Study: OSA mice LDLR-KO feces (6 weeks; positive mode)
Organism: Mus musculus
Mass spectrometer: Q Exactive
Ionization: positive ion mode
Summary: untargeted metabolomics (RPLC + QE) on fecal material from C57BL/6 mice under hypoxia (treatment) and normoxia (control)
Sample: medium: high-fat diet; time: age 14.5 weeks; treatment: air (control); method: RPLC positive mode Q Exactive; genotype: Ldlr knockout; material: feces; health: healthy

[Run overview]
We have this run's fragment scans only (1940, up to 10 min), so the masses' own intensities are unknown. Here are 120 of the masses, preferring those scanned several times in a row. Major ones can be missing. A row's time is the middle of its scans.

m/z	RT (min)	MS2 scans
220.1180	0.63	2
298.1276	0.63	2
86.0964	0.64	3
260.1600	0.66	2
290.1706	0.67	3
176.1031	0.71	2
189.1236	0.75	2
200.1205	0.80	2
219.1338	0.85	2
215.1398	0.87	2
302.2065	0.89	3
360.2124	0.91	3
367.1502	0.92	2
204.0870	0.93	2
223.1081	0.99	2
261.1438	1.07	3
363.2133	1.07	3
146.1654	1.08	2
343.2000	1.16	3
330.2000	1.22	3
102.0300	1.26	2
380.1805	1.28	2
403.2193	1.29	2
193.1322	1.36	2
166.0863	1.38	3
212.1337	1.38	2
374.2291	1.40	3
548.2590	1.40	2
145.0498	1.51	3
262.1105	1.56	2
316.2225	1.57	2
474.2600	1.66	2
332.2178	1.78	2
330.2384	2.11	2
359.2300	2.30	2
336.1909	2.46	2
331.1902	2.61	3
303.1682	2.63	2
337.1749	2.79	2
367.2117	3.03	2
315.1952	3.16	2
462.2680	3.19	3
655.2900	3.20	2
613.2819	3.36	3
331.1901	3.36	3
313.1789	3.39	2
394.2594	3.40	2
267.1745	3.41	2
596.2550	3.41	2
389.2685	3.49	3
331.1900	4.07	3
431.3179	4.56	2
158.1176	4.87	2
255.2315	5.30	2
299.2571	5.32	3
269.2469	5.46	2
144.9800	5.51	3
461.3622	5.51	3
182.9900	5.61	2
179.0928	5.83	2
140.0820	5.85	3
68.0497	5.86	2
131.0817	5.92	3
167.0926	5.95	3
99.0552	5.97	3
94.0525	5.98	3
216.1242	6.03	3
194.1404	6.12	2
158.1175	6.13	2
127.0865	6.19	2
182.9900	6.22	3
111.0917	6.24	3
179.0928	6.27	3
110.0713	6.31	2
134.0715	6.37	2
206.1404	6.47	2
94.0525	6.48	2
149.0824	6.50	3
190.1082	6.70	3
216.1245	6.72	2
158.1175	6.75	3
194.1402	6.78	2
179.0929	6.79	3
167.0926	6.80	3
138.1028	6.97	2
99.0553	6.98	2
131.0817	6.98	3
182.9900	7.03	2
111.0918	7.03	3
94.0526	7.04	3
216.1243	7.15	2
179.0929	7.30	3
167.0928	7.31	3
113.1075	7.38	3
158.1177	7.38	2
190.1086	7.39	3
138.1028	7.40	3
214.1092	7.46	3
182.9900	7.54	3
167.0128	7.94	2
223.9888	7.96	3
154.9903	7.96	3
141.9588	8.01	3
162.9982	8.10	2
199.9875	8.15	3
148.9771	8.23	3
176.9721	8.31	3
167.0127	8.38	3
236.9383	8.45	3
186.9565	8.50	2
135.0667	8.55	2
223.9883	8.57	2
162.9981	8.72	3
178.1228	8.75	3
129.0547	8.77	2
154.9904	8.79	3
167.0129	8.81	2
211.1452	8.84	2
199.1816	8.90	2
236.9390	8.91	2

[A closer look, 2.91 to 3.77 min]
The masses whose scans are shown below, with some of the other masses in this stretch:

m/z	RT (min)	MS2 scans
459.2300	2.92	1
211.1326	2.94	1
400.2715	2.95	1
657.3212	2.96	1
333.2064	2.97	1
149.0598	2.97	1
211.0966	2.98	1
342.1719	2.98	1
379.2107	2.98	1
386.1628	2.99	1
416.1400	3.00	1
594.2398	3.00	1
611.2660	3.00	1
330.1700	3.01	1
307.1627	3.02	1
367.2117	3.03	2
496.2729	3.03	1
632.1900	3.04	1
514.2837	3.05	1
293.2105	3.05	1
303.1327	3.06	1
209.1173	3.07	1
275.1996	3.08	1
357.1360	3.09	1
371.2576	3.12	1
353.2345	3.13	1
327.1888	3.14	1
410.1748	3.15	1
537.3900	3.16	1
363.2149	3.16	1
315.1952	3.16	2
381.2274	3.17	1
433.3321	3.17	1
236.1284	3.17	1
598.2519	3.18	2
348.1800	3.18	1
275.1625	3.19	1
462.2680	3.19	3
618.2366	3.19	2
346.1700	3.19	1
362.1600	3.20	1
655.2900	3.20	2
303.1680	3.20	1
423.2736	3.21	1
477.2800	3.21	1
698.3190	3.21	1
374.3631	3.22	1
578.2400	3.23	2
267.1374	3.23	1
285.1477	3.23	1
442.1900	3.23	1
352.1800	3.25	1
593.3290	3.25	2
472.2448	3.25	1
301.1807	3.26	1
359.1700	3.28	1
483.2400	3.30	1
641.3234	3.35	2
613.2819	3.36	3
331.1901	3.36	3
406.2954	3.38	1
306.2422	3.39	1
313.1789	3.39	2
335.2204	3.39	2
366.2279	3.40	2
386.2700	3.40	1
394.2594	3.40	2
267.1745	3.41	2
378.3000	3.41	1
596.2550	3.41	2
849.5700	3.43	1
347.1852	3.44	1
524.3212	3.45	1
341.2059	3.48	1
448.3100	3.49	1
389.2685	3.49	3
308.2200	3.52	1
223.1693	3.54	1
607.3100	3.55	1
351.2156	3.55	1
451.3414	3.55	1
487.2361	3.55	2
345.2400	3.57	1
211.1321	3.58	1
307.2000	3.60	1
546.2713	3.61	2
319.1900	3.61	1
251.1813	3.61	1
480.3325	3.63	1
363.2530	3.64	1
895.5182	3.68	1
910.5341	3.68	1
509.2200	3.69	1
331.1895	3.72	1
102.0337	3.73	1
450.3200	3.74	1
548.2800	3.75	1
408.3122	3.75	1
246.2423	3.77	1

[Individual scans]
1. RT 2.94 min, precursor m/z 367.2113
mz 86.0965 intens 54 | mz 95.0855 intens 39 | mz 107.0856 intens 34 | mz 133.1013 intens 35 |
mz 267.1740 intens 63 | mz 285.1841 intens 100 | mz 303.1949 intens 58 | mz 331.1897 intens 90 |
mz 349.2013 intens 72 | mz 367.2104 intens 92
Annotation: Precursor loses H2O to 349.2013, 2 H2O to 331.1897, CH2O2 + H2O to 303.1949. By mass alone: 133.1013 C10H13+, 107.0856 C8H11+, 95.0855 C7H11+, 86.0965 C5H12N+. Commonly read as 86.0965 (leucine or isoleucine immonium), though other structures fit. Tentative formulas, best first: C21H27N4O2+ 0.21.

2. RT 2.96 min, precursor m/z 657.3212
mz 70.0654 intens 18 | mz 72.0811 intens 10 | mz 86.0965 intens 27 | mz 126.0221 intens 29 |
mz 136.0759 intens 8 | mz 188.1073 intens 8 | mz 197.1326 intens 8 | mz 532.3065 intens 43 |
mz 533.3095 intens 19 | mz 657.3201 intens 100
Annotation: By mass alone: 86.0965 C5H12N+, 72.0811 C4H10N+, 70.0654 C4H8N+. Commonly read as 86.0965 (leucine or isoleucine immonium), 70.0654 (proline immonium), though other structures fit.

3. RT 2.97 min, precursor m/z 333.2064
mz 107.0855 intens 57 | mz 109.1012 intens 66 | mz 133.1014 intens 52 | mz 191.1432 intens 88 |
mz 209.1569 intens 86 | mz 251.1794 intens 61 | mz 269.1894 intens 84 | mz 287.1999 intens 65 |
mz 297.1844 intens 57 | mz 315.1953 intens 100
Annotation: Precursor loses H2O to 315.1953, 2 H2O to 297.1844, CH2O2 to 287.1999, CH2O2 + H2O to 269.1894. By mass alone: 133.1014 C10H13+, 109.1012 C8H13+, 107.0855 C8H11+.

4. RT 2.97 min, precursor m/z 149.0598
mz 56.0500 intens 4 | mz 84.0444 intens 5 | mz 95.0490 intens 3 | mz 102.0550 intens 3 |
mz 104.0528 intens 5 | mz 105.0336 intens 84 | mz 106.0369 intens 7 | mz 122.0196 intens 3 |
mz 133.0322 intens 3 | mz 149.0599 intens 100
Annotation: The ion is C9H9O2+. Possibly formed in the source. Estimated probability 0.96.
Assigned peaks:
  149.0599 C9H9O2+ precursor
  105.0336 C7H5O+ (loss of C2H4O)

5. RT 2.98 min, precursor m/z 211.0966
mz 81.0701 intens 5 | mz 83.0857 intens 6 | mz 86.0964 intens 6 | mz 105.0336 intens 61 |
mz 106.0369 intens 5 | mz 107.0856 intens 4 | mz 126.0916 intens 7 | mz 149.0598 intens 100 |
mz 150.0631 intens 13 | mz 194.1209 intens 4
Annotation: Likely 2-(2-Hydroxyethoxy)ethyl benzoate, O=C(OCCOCCO)c1ccccc1 (C11H14O4, [M+H]+). Estimated probability 0.73.
Structure candidates for C11H14O4 [M+H]+, most likely first:
  0.73 2-(2-Hydroxyethoxy)ethyl benzoate, O=C(OCCOCCO)c1ccccc1
  0.27 something else
Assigned peaks:
  149.0598 C9H9O2+ (piece *CCOC(=O)c1ccccc1)
  105.0336 C7H5O+ benzoyl
  83.0857 C6H11+
  81.0701 C6H9+

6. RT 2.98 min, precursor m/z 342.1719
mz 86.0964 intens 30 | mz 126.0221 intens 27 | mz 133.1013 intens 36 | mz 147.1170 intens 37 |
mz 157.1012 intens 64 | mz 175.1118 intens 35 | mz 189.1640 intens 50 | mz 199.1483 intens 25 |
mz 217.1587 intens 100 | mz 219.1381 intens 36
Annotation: The ion is C17H28NO4S+. Estimated probability 0.97.
Assigned peaks:
  219.1381 C14H19O2+
  217.1587 C15H21O+
  199.1483 C15H19+
  189.1640 C14H21+
  175.1118 C12H15O+
  157.1012 C12H13+
  147.1170 C11H15+
  133.1013 C10H13+
  126.0221 C2H8NO3S+
  86.0964 C5H12N+

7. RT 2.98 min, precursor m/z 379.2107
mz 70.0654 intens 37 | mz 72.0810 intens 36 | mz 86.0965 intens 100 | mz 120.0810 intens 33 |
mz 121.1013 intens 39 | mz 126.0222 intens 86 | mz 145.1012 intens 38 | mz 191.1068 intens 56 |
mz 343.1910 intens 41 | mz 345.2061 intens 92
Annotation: Precursor loses 2 H2O to 343.1910. By mass alone: 145.1012 C11H13+, 121.1013 C9H13+, 120.0810 C8H10N+, 86.0965 C5H12N+, 72.0810 C4H10N+, 70.0654 C4H8N+. Commonly read as 120.0810 (phenylalanine immonium), 86.0965 (leucine or isoleucine immonium), 70.0654 (proline immonium), though other structures fit.

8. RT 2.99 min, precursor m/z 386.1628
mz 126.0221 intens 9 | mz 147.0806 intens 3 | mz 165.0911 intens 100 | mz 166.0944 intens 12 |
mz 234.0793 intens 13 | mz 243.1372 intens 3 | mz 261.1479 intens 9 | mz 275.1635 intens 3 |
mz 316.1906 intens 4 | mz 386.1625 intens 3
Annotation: Tentatively alpha-CEHC taurine, Cc1c(C)c2c(c(C)c1O)CCC(C)(CCC(=O)NCCS(=O)(=O)O)O2 (C18H27NO6S, [M+H]+). Estimated probability 0.68. Likely class: Benzopyrans.
Structure candidates for C18H27NO6S [M+H]+, most likely first:
  0.68 alpha-CEHC taurine, Cc1c(C)c2c(c(C)c1O)CCC(C)(CCC(=O)NCCS(=O)(=O)O)O2
  0.32 something else
Assigned peaks:
  386.1625 C18H28NO6S+ precursor
  261.1479 C16H21O3+
  234.0793 C9H16NO4S+
  165.0911 C10H13O2+
  126.0221 C2H8NO3S+

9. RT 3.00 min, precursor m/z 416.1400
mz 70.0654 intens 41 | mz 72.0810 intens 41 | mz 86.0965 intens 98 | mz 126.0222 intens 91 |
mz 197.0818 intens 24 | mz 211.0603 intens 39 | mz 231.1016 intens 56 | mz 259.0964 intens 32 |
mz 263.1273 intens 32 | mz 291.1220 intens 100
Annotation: Best ion formula, uncertain: C18H26NO8S+. This scan alone may not settle the call. Estimated probability 0.73.
Structure candidates for C18H25NO8S [M+H]+, most likely first:
  0.13 COC1=C(OC)C(=O)C(CC=C(C)CCC(=O)NCCS(=O)(=O)O)=C(C)C1=O (in silico)
  0.87 something else
Assigned peaks:
  291.1220 C16H19O5+
  263.1273 C15H19O4+
  259.0964 C15H15O4+
  231.1016 C14H15O3+
  211.0603 C10H11O5+
  197.0818 C10H13O4+
  126.0222 C2H8NO3S+
  86.0965 C5H12N+
  72.0810 C4H10N+
  70.0654 C4H8N+

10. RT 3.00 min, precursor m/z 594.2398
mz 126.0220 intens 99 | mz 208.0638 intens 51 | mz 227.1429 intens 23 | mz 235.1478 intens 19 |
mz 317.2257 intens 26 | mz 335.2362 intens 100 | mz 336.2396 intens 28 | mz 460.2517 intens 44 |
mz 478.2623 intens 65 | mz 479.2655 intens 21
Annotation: C26H44NO10S2+; most likely C26H43NO10S2 as [M+H]+. No structure assigned. Estimated probability 0.75.
Assigned peaks:
  335.2362 C24H31O+
  317.2257 C24H29+
  235.1478 C18H19+
  227.1429 C16H19O+
  208.0638 C7H14NO4S+
  126.0220 C2H8NO3S+

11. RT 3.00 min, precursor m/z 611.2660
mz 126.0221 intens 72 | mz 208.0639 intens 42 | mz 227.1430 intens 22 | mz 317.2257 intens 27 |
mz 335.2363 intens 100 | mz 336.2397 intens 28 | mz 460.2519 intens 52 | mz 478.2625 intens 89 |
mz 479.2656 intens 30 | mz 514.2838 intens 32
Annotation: Comes out with scan 10, and together they fit one molecule, C26H43NO10S2, as [M+H]+ there and [M+NH4]+ here. That would make the ion C26H47N2O10S2+.
Assigned peaks:
  514.2838 C26H44NO7S+ (loss of H3NO3S)
  227.1430 C16H19O+
  208.0639 C7H14NO4S+
  126.0221 C2H8NO3S+

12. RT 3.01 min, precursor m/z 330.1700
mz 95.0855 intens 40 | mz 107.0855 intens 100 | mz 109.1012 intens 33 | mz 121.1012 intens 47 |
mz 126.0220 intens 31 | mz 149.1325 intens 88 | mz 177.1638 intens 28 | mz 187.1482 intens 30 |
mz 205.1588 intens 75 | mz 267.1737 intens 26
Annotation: Tentative formulas, best first: C19H24NO4+ 0.54. Under C19H24NO4+: fragments: 205.1588 C14H21O+, 187.1482 C14H19+, 177.1638 C13H21+, 149.1325 C11H17+, 121.1012 C9H13+, 109.1012 C8H13+, 107.0855 C8H11+, 95.0855 C7H11+.

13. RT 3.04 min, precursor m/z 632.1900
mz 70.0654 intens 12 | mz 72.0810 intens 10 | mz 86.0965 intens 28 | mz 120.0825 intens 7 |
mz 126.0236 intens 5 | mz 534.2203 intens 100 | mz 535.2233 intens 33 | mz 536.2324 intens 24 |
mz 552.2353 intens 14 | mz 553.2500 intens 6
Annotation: Precursor loses SO3 to 552.2353. By mass alone: 86.0965 C5H12N+, 72.0810 C4H10N+, 70.0654 C4H8N+. Commonly read as 86.0965 (leucine or isoleucine immonium), though other structures fit.

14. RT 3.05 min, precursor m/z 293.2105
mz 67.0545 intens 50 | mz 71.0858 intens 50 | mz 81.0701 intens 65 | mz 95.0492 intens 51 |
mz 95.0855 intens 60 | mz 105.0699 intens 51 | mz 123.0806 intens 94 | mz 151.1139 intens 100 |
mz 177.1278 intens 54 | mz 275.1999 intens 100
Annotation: Precursor loses H2O to 275.1999. By mass alone: 105.0699 C8H9+, 95.0855 C7H11+, 81.0701 C6H9+, 71.0858 C5H11+, 67.0545 C5H7+.

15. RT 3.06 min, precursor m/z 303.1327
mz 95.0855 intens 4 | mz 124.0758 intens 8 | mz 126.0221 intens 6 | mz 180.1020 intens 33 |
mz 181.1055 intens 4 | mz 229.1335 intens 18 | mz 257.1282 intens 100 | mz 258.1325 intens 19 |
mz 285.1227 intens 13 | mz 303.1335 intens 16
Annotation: C16H19N2O4+; most likely C16H18N2O4 as [M+H]+. No structure assigned. Estimated probability 0.90.
Structure candidates for C16H18N2O4 [M+H]+, most likely first:
  0.17 C=CC1=C(C)C(=CC2=C(C)C(CCC(=O)O)C(=O)N2)NC1=O
  0.83 something else
Assigned peaks:
  303.1335 C16H19N2O4+ precursor
  285.1227 C16H17N2O3+ (loss of H2O)
  257.1282 C15H17N2O2+ (loss of CH2O2)
  229.1335 C14H17N2O+ (loss of C2H2O3)
  180.1020 C10H14NO2+
  124.0758 C7H10NO+

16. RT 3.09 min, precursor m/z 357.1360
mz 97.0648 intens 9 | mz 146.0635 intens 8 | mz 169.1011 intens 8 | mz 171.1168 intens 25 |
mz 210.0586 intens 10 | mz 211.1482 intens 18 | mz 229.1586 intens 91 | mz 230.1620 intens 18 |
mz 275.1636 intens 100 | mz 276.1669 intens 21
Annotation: By mass alone: 171.1168 C13H15+, 169.1011 C13H13+.

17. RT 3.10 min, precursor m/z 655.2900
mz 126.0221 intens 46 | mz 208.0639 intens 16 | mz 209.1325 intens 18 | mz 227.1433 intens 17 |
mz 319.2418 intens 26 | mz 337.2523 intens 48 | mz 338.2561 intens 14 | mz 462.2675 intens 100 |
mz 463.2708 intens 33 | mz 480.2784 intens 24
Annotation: C28H51N2O11S2+; most likely C28H47NO11S2 as [M+NH4]+. No structure assigned. Estimated probability 0.75.
Assigned peaks:
  227.1433 C16H19O+
  208.0639 C7H14NO4S+
  126.0221 C2H8NO3S+

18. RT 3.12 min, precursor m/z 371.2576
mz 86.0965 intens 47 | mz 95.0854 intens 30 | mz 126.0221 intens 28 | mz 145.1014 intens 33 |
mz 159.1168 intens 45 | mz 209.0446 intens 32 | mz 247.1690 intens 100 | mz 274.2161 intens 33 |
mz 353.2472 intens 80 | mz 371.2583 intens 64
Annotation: Precursor loses H2O to 353.2472. By mass alone: 159.1168 C12H15+, 145.1014 C11H13+, 95.0854 C7H11+, 86.0965 C5H12N+. Commonly read as 86.0965 (leucine or isoleucine immonium), though other structures fit. Tentative formulas, best first: C18H36N4O2P+ 0.40.

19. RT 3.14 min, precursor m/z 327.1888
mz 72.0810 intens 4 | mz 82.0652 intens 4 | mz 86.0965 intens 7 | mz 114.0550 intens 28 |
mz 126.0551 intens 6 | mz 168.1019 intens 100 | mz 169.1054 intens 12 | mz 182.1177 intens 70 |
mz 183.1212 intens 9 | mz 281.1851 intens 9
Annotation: C16H27N2O5+; most likely C16H26N2O5 as [M+H]+. No structure assigned. Estimated probability 0.72.
Assigned peaks:
  281.1851 C15H25N2O3+ (loss of CH2O2)
  182.1177 C10H16NO2+
  168.1019 C9H14NO2+
  126.0551 C6H8NO2+
  114.0550 C5H8NO2+
  86.0965 C5H12N+
  82.0652 C5H8N+
  72.0810 C4H10N+

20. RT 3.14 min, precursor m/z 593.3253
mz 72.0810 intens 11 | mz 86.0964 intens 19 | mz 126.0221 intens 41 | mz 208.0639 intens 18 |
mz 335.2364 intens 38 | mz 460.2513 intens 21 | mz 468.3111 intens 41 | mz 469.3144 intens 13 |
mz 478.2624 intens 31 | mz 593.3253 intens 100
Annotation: By mass alone: 86.0964 C5H12N+, 72.0810 C4H10N+. Commonly read as 86.0964 (leucine or isoleucine immonium), though other structures fit. Tentative formulas, best first: C31H49N2O7S+ 0.21.

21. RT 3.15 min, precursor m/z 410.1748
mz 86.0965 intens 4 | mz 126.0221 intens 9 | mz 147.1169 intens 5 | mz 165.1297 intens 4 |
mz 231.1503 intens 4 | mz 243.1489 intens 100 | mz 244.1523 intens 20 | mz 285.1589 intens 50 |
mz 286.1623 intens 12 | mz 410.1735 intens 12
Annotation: Best ion formula, uncertain: C19H28N3O5S+. Estimated probability 0.58.
Assigned peaks:
  410.1735 C19H28N3O5S+ precursor
  285.1589 C17H21N2O2+
  243.1489 C15H19N2O+
  147.1169 C11H15+
  126.0221 C2H8NO3S+

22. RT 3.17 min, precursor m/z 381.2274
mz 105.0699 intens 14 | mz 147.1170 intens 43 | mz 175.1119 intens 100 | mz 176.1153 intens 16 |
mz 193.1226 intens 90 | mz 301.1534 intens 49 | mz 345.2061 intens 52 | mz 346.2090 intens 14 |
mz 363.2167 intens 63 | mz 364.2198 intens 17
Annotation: C21H33O6+; most likely C21H32O6 as [M+H]+. No structure assigned. Estimated probability 0.74.
Assigned peaks:
  363.2167 C21H31O5+ (loss of H2O)
  345.2061 C21H29O4+ (loss of 2 H2O)
  193.1226 C12H17O2+
  175.1119 C12H15O+
  147.1170 C11H15+
  105.0699 C8H9+

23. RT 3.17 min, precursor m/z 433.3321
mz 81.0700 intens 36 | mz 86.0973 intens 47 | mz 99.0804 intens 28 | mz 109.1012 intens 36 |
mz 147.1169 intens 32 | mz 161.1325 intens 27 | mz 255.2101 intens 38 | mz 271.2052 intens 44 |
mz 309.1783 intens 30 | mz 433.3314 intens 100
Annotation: By mass alone: 161.1325 C12H17+, 147.1169 C11H15+, 109.1012 C8H13+, 86.0973 C5H12N+, 81.0700 C6H9+. Commonly read as 86.0973 (leucine or isoleucine immonium), though other structures fit.

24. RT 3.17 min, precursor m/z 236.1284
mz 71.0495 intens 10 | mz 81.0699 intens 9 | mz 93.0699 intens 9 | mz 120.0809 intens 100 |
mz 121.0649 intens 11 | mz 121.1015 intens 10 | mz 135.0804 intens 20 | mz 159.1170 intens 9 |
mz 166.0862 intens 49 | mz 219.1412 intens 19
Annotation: Neutral formula C13H17NO3 ([M+H]+); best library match Phe-C4:0, SMILES C(C)CC(=O)NC(Cc1ccccc1)C(=O)O.
Assigned peaks:
  166.0862 C9H12NO2+ (piece *NC(Cc1ccccc1)C(=O)O)
  159.1170 C12H15+ (loss of CH3NO3)
  135.0804 C9H11O+
  121.1015 C9H13+
  121.0649 C8H9O+
  120.0809 C8H10N+ phenylalanine immonium
  93.0699 C7H9+ (piece *Cc1ccccc1)
  81.0699 C6H9+
  71.0495 C4H7O+ (piece *C(=O)CCC)

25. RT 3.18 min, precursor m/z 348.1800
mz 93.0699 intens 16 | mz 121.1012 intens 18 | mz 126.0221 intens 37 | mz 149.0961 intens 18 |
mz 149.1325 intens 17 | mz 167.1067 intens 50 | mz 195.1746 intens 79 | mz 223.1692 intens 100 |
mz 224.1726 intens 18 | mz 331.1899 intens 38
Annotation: Best ion formula, uncertain: C19H26NO5+. This spectrum alone may not be enough to confirm it. Estimated probability 0.53.
Assigned peaks:
  223.1692 C14H23O2+
  195.1746 C13H23O+
  167.1067 C10H15O2+
  149.1325 C11H17+
  149.0961 C10H13O+
  121.1012 C9H13+
  93.0699 C7H9+

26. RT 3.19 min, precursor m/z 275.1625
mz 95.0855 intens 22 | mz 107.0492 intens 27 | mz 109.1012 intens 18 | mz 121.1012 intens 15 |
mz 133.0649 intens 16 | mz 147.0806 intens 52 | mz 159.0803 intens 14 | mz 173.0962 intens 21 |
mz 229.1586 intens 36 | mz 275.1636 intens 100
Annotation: Tentatively Podocarpic acid, CC1(C(=O)O)CCCC2(C)c3cc(O)ccc3CCC12 (C17H22O3, [M+H]+). Estimated probability 0.55. Likely class: Prenol lipids.
Structure candidates for C17H22O3 [M+H]+, most likely first:
  0.55 Podocarpic acid, CC1(C(=O)O)CCCC2(C)c3cc(O)ccc3CCC12
  0.16 13-Hydroxy-8,11,13-podocarpatrien-18-oic acid, CC1(C(=O)O)CCCC2(C)c3ccc(O)cc3CCC12
  0.29 something else
Assigned peaks:
  275.1636 C17H23O3+ precursor
  229.1586 C16H21O+ (loss of CH2O2)
  173.0962 C12H13O+
  159.0803 C11H11O+
  147.0806 C10H11O+
  133.0649 C9H9O+
  121.1012 C9H13+
  109.1012 C8H13+
  107.0492 C7H7O+
  95.0855 C7H11+

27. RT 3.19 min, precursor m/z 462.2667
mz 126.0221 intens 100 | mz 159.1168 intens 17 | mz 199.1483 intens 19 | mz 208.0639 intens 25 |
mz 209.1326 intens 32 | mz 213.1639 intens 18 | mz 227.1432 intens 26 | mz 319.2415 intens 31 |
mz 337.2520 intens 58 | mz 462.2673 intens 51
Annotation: Best ion formula, uncertain: C26H40NO4S+. Estimated probability 0.64.
Assigned peaks:
  462.2673 C26H40NO4S+ precursor
  337.2520 C24H33O+
  319.2415 C24H31+
  227.1432 C16H19O+
  213.1639 C16H21+
  209.1326 C16H17+
  208.0639 C7H14NO4S+
  199.1483 C15H19+
  159.1168 C12H15+
  126.0221 C2H8NO3S+

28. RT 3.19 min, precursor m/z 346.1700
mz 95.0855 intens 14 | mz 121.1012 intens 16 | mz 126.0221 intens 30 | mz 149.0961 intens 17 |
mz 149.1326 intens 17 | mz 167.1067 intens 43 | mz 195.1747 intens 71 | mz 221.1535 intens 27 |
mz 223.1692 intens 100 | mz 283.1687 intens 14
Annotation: By mass alone: 149.1326 C11H17+, 121.1012 C9H13+, 95.0855 C7H11+.

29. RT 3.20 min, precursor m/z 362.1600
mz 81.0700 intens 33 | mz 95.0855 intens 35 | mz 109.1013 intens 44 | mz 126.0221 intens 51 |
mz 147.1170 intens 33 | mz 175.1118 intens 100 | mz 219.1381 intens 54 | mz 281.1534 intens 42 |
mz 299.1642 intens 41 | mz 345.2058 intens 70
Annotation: By mass alone: 147.1170 C11H15+, 109.1013 C8H13+, 95.0855 C7H11+, 81.0700 C6H9+.

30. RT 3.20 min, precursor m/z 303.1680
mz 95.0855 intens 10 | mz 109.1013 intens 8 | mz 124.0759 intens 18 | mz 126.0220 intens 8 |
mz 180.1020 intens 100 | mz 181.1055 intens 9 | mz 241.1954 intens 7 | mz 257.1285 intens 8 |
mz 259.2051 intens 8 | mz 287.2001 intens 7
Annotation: C17H23N2O3+; most likely C17H22N2O3 as [M+H]+. No structure assigned. Estimated probability 0.71.
Assigned peaks:
  257.1285 C15H17N2O2+ (loss of C2H6O)
  180.1020 C10H14NO2+
  124.0759 C7H10NO+
  109.1013 C8H13+
  95.0855 C7H11+

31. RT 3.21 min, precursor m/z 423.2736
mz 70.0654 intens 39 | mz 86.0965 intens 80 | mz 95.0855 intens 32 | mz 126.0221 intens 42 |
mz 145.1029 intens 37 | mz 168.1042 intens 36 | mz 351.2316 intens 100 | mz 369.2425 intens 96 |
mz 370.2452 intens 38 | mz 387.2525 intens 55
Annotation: Precursor loses 2 H2O to 387.2525, 3 H2O to 369.2425. By mass alone: 95.0855 C7H11+, 86.0965 C5H12N+, 70.0654 C4H8N+. Commonly read as 86.0965 (leucine or isoleucine immonium), 70.0654 (proline immonium), though other structures fit.

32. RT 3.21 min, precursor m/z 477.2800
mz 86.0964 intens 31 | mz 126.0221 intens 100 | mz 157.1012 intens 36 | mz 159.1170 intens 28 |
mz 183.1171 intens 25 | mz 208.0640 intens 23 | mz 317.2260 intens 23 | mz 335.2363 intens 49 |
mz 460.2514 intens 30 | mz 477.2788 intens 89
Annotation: Precursor loses NH3 to 460.2514. By mass alone: 159.1170 C12H15+, 157.1012 C12H13+, 86.0964 C5H12N+. Commonly read as 86.0964 (leucine or isoleucine immonium), though other structures fit. Tentative formulas, best first: C26H41N2O4S+ 0.22.

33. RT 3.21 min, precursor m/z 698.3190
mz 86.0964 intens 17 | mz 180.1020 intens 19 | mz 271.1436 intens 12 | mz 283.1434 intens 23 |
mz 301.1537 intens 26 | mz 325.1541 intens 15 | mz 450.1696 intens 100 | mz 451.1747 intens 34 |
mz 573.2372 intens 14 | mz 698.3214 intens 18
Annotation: C35H48N5O8S+; most likely C35H47N5O8S as [M+H]+. No structure assigned. Estimated probability 0.84.
Assigned peaks:
  698.3214 C35H48N5O8S+ precursor
  573.2372 C28H37N4O7S+
  180.1020 C10H14NO2+
  86.0964 C5H12N+

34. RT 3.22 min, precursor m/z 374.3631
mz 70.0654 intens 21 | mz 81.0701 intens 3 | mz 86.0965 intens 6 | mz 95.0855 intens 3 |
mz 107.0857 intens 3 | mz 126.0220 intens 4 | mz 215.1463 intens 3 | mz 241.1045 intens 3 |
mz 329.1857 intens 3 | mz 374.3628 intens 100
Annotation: By mass alone: 107.0857 C8H11+, 95.0855 C7H11+, 86.0965 C5H12N+, 81.0701 C6H9+, 70.0654 C4H8N+. Commonly read as 86.0965 (leucine or isoleucine immonium), 70.0654 (proline immonium), though other structures fit. Tentative formulas, best first: C22H48NO3+ 0.17.

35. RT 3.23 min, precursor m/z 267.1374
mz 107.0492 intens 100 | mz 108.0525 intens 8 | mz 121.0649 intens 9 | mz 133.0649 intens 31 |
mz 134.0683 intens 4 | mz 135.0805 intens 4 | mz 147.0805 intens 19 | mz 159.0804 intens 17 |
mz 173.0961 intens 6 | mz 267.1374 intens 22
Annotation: C18H19O2+; most likely C18H18O2 as [M+H]+. No structure assigned. Estimated probability 0.79.
Structure candidates for C18H18O2 [M+H]+, most likely first:
  0.08 4b,5,6,10b,11,12-hexahydrochrysene-2,8-diol, Oc1ccc2c(c1)CCC1c3ccc(O)cc3CCC21
  0.05 Oc1ccc2c(c1)CCC1(C2)Cc2ccc(O)cc2C1
  0.04 Oc1ccc2c(c1)CC1(CC2)Cc2ccc(O)cc2C1
  0.83 something else
Assigned peaks:
  267.1374 C18H19O2+ precursor
  173.0961 C12H13O+ (loss of C6H6O)
  159.0804 C11H11O+
  147.0805 C10H11O+
  135.0805 C9H11O+
  133.0649 C9H9O+
  121.0649 C8H9O+
  107.0492 C7H7O+

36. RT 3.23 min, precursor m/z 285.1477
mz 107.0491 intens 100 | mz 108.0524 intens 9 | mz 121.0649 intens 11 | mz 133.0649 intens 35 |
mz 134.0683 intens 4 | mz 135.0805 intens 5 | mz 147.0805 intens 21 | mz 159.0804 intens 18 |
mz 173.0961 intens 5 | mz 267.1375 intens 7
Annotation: Putatively Enterodiol (C18H22O4, [M+H-H2O]+): c1ccc(CC(CO)C(CO)Cc2cccc(O)c2)cc1O.
Assigned peaks:
  267.1375 C18H19O2+ (loss of H2O)
  173.0961 C12H13O+
  159.0804 C11H11O+
  147.0805 C10H11O+
  135.0805 C9H11O+
  133.0649 C9H9O+
  121.0649 C8H9O+
  107.0491 C7H7O+ (piece *Cc1cccc(O)c1)

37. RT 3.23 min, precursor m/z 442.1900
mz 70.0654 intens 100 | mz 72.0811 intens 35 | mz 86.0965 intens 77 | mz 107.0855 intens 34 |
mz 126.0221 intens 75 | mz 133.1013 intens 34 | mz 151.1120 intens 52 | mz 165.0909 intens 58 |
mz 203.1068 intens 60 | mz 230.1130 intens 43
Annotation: By mass alone: 133.1013 C10H13+, 107.0855 C8H11+, 86.0965 C5H12N+, 72.0811 C4H10N+, 70.0654 C4H8N+. Commonly read as 86.0965 (leucine or isoleucine immonium), 70.0654 (proline immonium), though other structures fit. Tentative formulas, best first: C21H32NO7S+ 0.32.

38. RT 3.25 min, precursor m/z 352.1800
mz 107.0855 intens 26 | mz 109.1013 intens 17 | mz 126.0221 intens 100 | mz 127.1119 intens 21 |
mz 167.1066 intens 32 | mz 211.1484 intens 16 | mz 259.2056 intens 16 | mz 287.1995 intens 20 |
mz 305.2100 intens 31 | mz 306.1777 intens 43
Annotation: C15H30NO6S+; most likely C15H29NO6S as [M+H]+. No structure assigned. Estimated probability 0.78.
Structure candidates for C15H29NO6S [M+H]+, most likely first:
  0.16 O=C(O)CCCCCCCCCCCC(=O)NCCS(=O)(=O)O (in silico)
  0.84 something else
Assigned peaks:
  167.1066 C10H15O2+
  127.1119 C8H15O+
  126.0221 C2H8NO3S+
  109.1013 C8H13+
  107.0855 C8H11+

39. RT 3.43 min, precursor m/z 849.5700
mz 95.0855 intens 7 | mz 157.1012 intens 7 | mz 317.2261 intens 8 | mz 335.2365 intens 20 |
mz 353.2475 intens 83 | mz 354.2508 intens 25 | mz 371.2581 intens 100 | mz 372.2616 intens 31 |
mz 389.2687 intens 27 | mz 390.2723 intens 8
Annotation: The ion is C48H81O12+. Estimated probability 1.00.
Structure candidates for C24H40O6 [2M+H]+, most likely first:
  0.19 CC(CCC(=O)O)C1CCC2C3C(O)C(O)C4CC(O)CCC4(C)C3CC(O)C12C
  0.03 2b-Hydroxycholate, CC(CCC(=O)O)C1CCC2C3C(O)CC4CC(O)C(O)CC4(C)C3CC(O)C12C
  0.78 something else
Assigned peaks:
  389.2687 C24H37O4+
  371.2581 C24H35O3+
  353.2475 C24H33O2+
  335.2365 C24H31O+
  317.2261 C24H29+
  157.1012 C12H13+
  95.0855 C7H11+

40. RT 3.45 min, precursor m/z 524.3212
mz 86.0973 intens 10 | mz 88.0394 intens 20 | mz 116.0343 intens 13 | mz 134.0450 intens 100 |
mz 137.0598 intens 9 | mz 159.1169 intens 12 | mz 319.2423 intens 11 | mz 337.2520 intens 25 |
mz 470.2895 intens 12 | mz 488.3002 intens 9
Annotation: C28H46NO8+; most likely C28H45NO8 as [M+H]+. No structure assigned. Estimated probability 0.96. Likely class: Steroids and steroid derivatives.
Assigned peaks:
  488.3002 C28H42NO6+ (loss of 2 H2O)
  470.2895 C28H40NO5+ (loss of 3 H2O)
  159.1169 C12H15+
  137.0598 C8H9O2+
  134.0450 C4H8NO4+
  116.0343 C4H6NO3+
  88.0394 C3H6NO2+
  86.0973 C5H12N+

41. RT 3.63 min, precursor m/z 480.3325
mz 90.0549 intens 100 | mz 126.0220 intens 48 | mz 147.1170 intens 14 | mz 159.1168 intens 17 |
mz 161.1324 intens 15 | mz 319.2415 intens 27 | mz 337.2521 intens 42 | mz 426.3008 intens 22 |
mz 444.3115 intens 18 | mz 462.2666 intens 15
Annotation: C27H46NO6+; most likely C27H45NO6 as [M+H]+. No structure assigned. Estimated probability 0.99. Likely class: Steroids and steroid derivatives.
Assigned peaks:
  444.3115 C27H42NO4+ (loss of 2 H2O)
  426.3008 C27H40NO3+ (loss of 3 H2O)
  337.2521 C24H33O+
  319.2415 C24H31+
  161.1324 C12H17+
  159.1168 C12H15+
  147.1170 C11H15+
  90.0549 C3H8NO2+

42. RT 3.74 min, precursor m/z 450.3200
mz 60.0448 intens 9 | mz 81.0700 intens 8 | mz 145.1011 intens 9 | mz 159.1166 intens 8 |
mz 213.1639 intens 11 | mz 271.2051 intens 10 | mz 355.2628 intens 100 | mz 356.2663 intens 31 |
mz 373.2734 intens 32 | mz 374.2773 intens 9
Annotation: Best ion formula, uncertain: C26H44NO5+. Estimated probability 0.50.
Assigned peaks:
  373.2734 C24H37O3+ (loss of C2H7NO2)
  355.2628 C24H35O2+
  271.2051 C19H27O+
  213.1639 C16H21+
  159.1166 C12H15+
  145.1011 C11H13+
  81.0700 C6H9+

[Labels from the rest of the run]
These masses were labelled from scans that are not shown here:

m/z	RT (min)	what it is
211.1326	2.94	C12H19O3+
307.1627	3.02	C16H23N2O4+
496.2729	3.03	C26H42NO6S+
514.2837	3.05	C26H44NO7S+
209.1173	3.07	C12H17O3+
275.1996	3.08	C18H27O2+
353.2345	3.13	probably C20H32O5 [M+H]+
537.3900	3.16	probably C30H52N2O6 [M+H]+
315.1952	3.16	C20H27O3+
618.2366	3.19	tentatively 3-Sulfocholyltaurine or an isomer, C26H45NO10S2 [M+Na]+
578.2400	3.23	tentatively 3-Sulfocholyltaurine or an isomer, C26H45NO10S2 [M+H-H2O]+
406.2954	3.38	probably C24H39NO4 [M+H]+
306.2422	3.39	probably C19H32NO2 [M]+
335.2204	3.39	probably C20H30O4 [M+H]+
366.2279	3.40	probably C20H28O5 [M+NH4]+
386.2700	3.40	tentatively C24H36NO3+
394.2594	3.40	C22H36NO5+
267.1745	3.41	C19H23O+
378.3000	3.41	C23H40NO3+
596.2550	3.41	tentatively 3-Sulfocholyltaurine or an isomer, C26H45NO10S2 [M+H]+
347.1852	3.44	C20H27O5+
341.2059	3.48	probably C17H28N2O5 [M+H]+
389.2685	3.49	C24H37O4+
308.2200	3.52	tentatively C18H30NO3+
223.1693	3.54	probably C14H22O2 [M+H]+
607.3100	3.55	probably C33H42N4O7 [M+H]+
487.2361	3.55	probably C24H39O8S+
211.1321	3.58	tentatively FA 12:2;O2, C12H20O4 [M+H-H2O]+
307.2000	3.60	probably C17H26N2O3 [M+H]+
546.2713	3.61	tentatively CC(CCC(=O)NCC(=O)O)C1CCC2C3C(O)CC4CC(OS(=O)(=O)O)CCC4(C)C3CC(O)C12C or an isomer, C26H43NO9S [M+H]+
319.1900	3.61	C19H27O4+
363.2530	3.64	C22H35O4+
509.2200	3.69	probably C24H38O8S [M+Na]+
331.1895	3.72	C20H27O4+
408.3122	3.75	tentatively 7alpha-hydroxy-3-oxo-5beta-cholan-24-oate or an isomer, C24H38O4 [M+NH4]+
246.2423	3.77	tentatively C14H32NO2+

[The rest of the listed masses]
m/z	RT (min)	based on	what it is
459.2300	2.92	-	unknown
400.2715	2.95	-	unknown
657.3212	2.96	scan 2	unknown
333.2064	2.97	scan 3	unknown
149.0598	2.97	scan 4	C9H9O2+
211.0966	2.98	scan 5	likely 2-(2-Hydroxyethoxy)ethyl benzoate, C11H14O4 [M+H]+, usually a lab contaminant
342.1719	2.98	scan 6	C17H28NO4S+
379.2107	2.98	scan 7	unknown
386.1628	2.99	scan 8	tentatively alpha-CEHC taurine, C18H27NO6S [M+H]+
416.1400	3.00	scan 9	tentatively C18H26NO8S+
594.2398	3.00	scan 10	probably C26H43NO10S2 [M+H]+
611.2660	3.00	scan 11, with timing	probably [M+NH4]+ of the molecule that gives 594.2398 (C26H43NO10S2)
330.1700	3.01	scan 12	unknown
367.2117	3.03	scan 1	unknown
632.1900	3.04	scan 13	unknown
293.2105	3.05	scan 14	unknown
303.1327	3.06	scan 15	probably C16H18N2O4 [M+H]+
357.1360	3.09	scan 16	unknown
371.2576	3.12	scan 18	unknown
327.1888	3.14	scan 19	probably C16H26N2O5 [M+H]+
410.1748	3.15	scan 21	tentatively C19H28N3O5S+
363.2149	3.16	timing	probably [M+H-H2O]+ of the molecule that gives 381.2274 (C21H32O6)
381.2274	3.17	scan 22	probably C21H32O6 [M+H]+
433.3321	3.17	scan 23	unknown
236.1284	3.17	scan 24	putatively Phe-C4:0, C13H17NO3 [M+H]+
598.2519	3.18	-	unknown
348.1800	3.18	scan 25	tentatively C19H26NO5+
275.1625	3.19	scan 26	tentatively Podocarpic acid, C17H22O3 [M+H]+
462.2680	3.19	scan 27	tentatively C26H40NO4S+
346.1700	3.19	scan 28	unknown
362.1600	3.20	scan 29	unknown
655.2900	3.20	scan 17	probably C28H47NO11S2 [M+NH4]+
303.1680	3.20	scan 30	probably C17H22N2O3 [M+H]+
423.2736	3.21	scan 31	unknown
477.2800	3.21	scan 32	unknown
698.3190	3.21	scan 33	probably C35H47N5O8S [M+H]+
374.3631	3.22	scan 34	unknown
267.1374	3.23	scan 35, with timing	probably [M+H-2H2O]+ of the molecule that gives 285.1477 (putatively Enterodiol)
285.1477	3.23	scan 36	putatively Enterodiol, C18H22O4 [M+H-H2O]+
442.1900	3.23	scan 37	unknown
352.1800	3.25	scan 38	probably C15H29NO6S [M+H]+
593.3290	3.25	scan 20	unknown
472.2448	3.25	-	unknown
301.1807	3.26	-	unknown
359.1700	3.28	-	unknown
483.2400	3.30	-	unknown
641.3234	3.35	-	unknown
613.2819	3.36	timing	probably [M+NH4]+ of the molecule that gives 596.2550 (tentatively 3-Sulfocholyltaurine or an isomer)
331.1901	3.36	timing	probably [M+H-H2O]+ of the molecule that gives 366.2279 (C20H28O5)
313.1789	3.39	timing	probably [M+H-2H2O]+ of the molecule that gives 366.2279 (C20H28O5)
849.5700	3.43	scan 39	C48H81O12+
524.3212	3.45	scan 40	probably C28H45NO8 [M+H]+
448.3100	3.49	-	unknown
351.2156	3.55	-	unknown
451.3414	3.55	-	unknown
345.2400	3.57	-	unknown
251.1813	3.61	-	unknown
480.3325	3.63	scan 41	probably C27H45NO6 [M+H]+
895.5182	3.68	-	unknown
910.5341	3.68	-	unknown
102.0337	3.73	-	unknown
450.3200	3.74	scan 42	tentatively C26H44NO5+
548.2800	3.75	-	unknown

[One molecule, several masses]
- At 3.00 min, 2 masses probably come from one molecule, C26H43NO10S2: 594.2398 [M+H]+ and 611.2660 [M+NH4]+.
- At 3.17 min, 2 masses probably come from one molecule, C21H32O6: 381.2274 [M+H]+ and 363.2149 [M+H-H2O]+.
- At 3.23 min, 2 masses probably come from one molecule, putatively Enterodiol (C18H22O4): 285.1477 [M+H-H2O]+ and 267.1374 [M+H-2H2O]+.
- At 3.40 min, 3 masses probably come from one molecule, C20H28O5: 366.2279 [M+NH4]+, 331.1901 [M+H-H2O]+ and 313.1789 [M+H-2H2O]+.
- At 3.41 min, 2 masses probably come from one molecule, tentatively 3-Sulfocholyltaurine or an isomer (C26H45NO10S2): 596.2550 [M+H]+ and 613.2819 [M+NH4]+.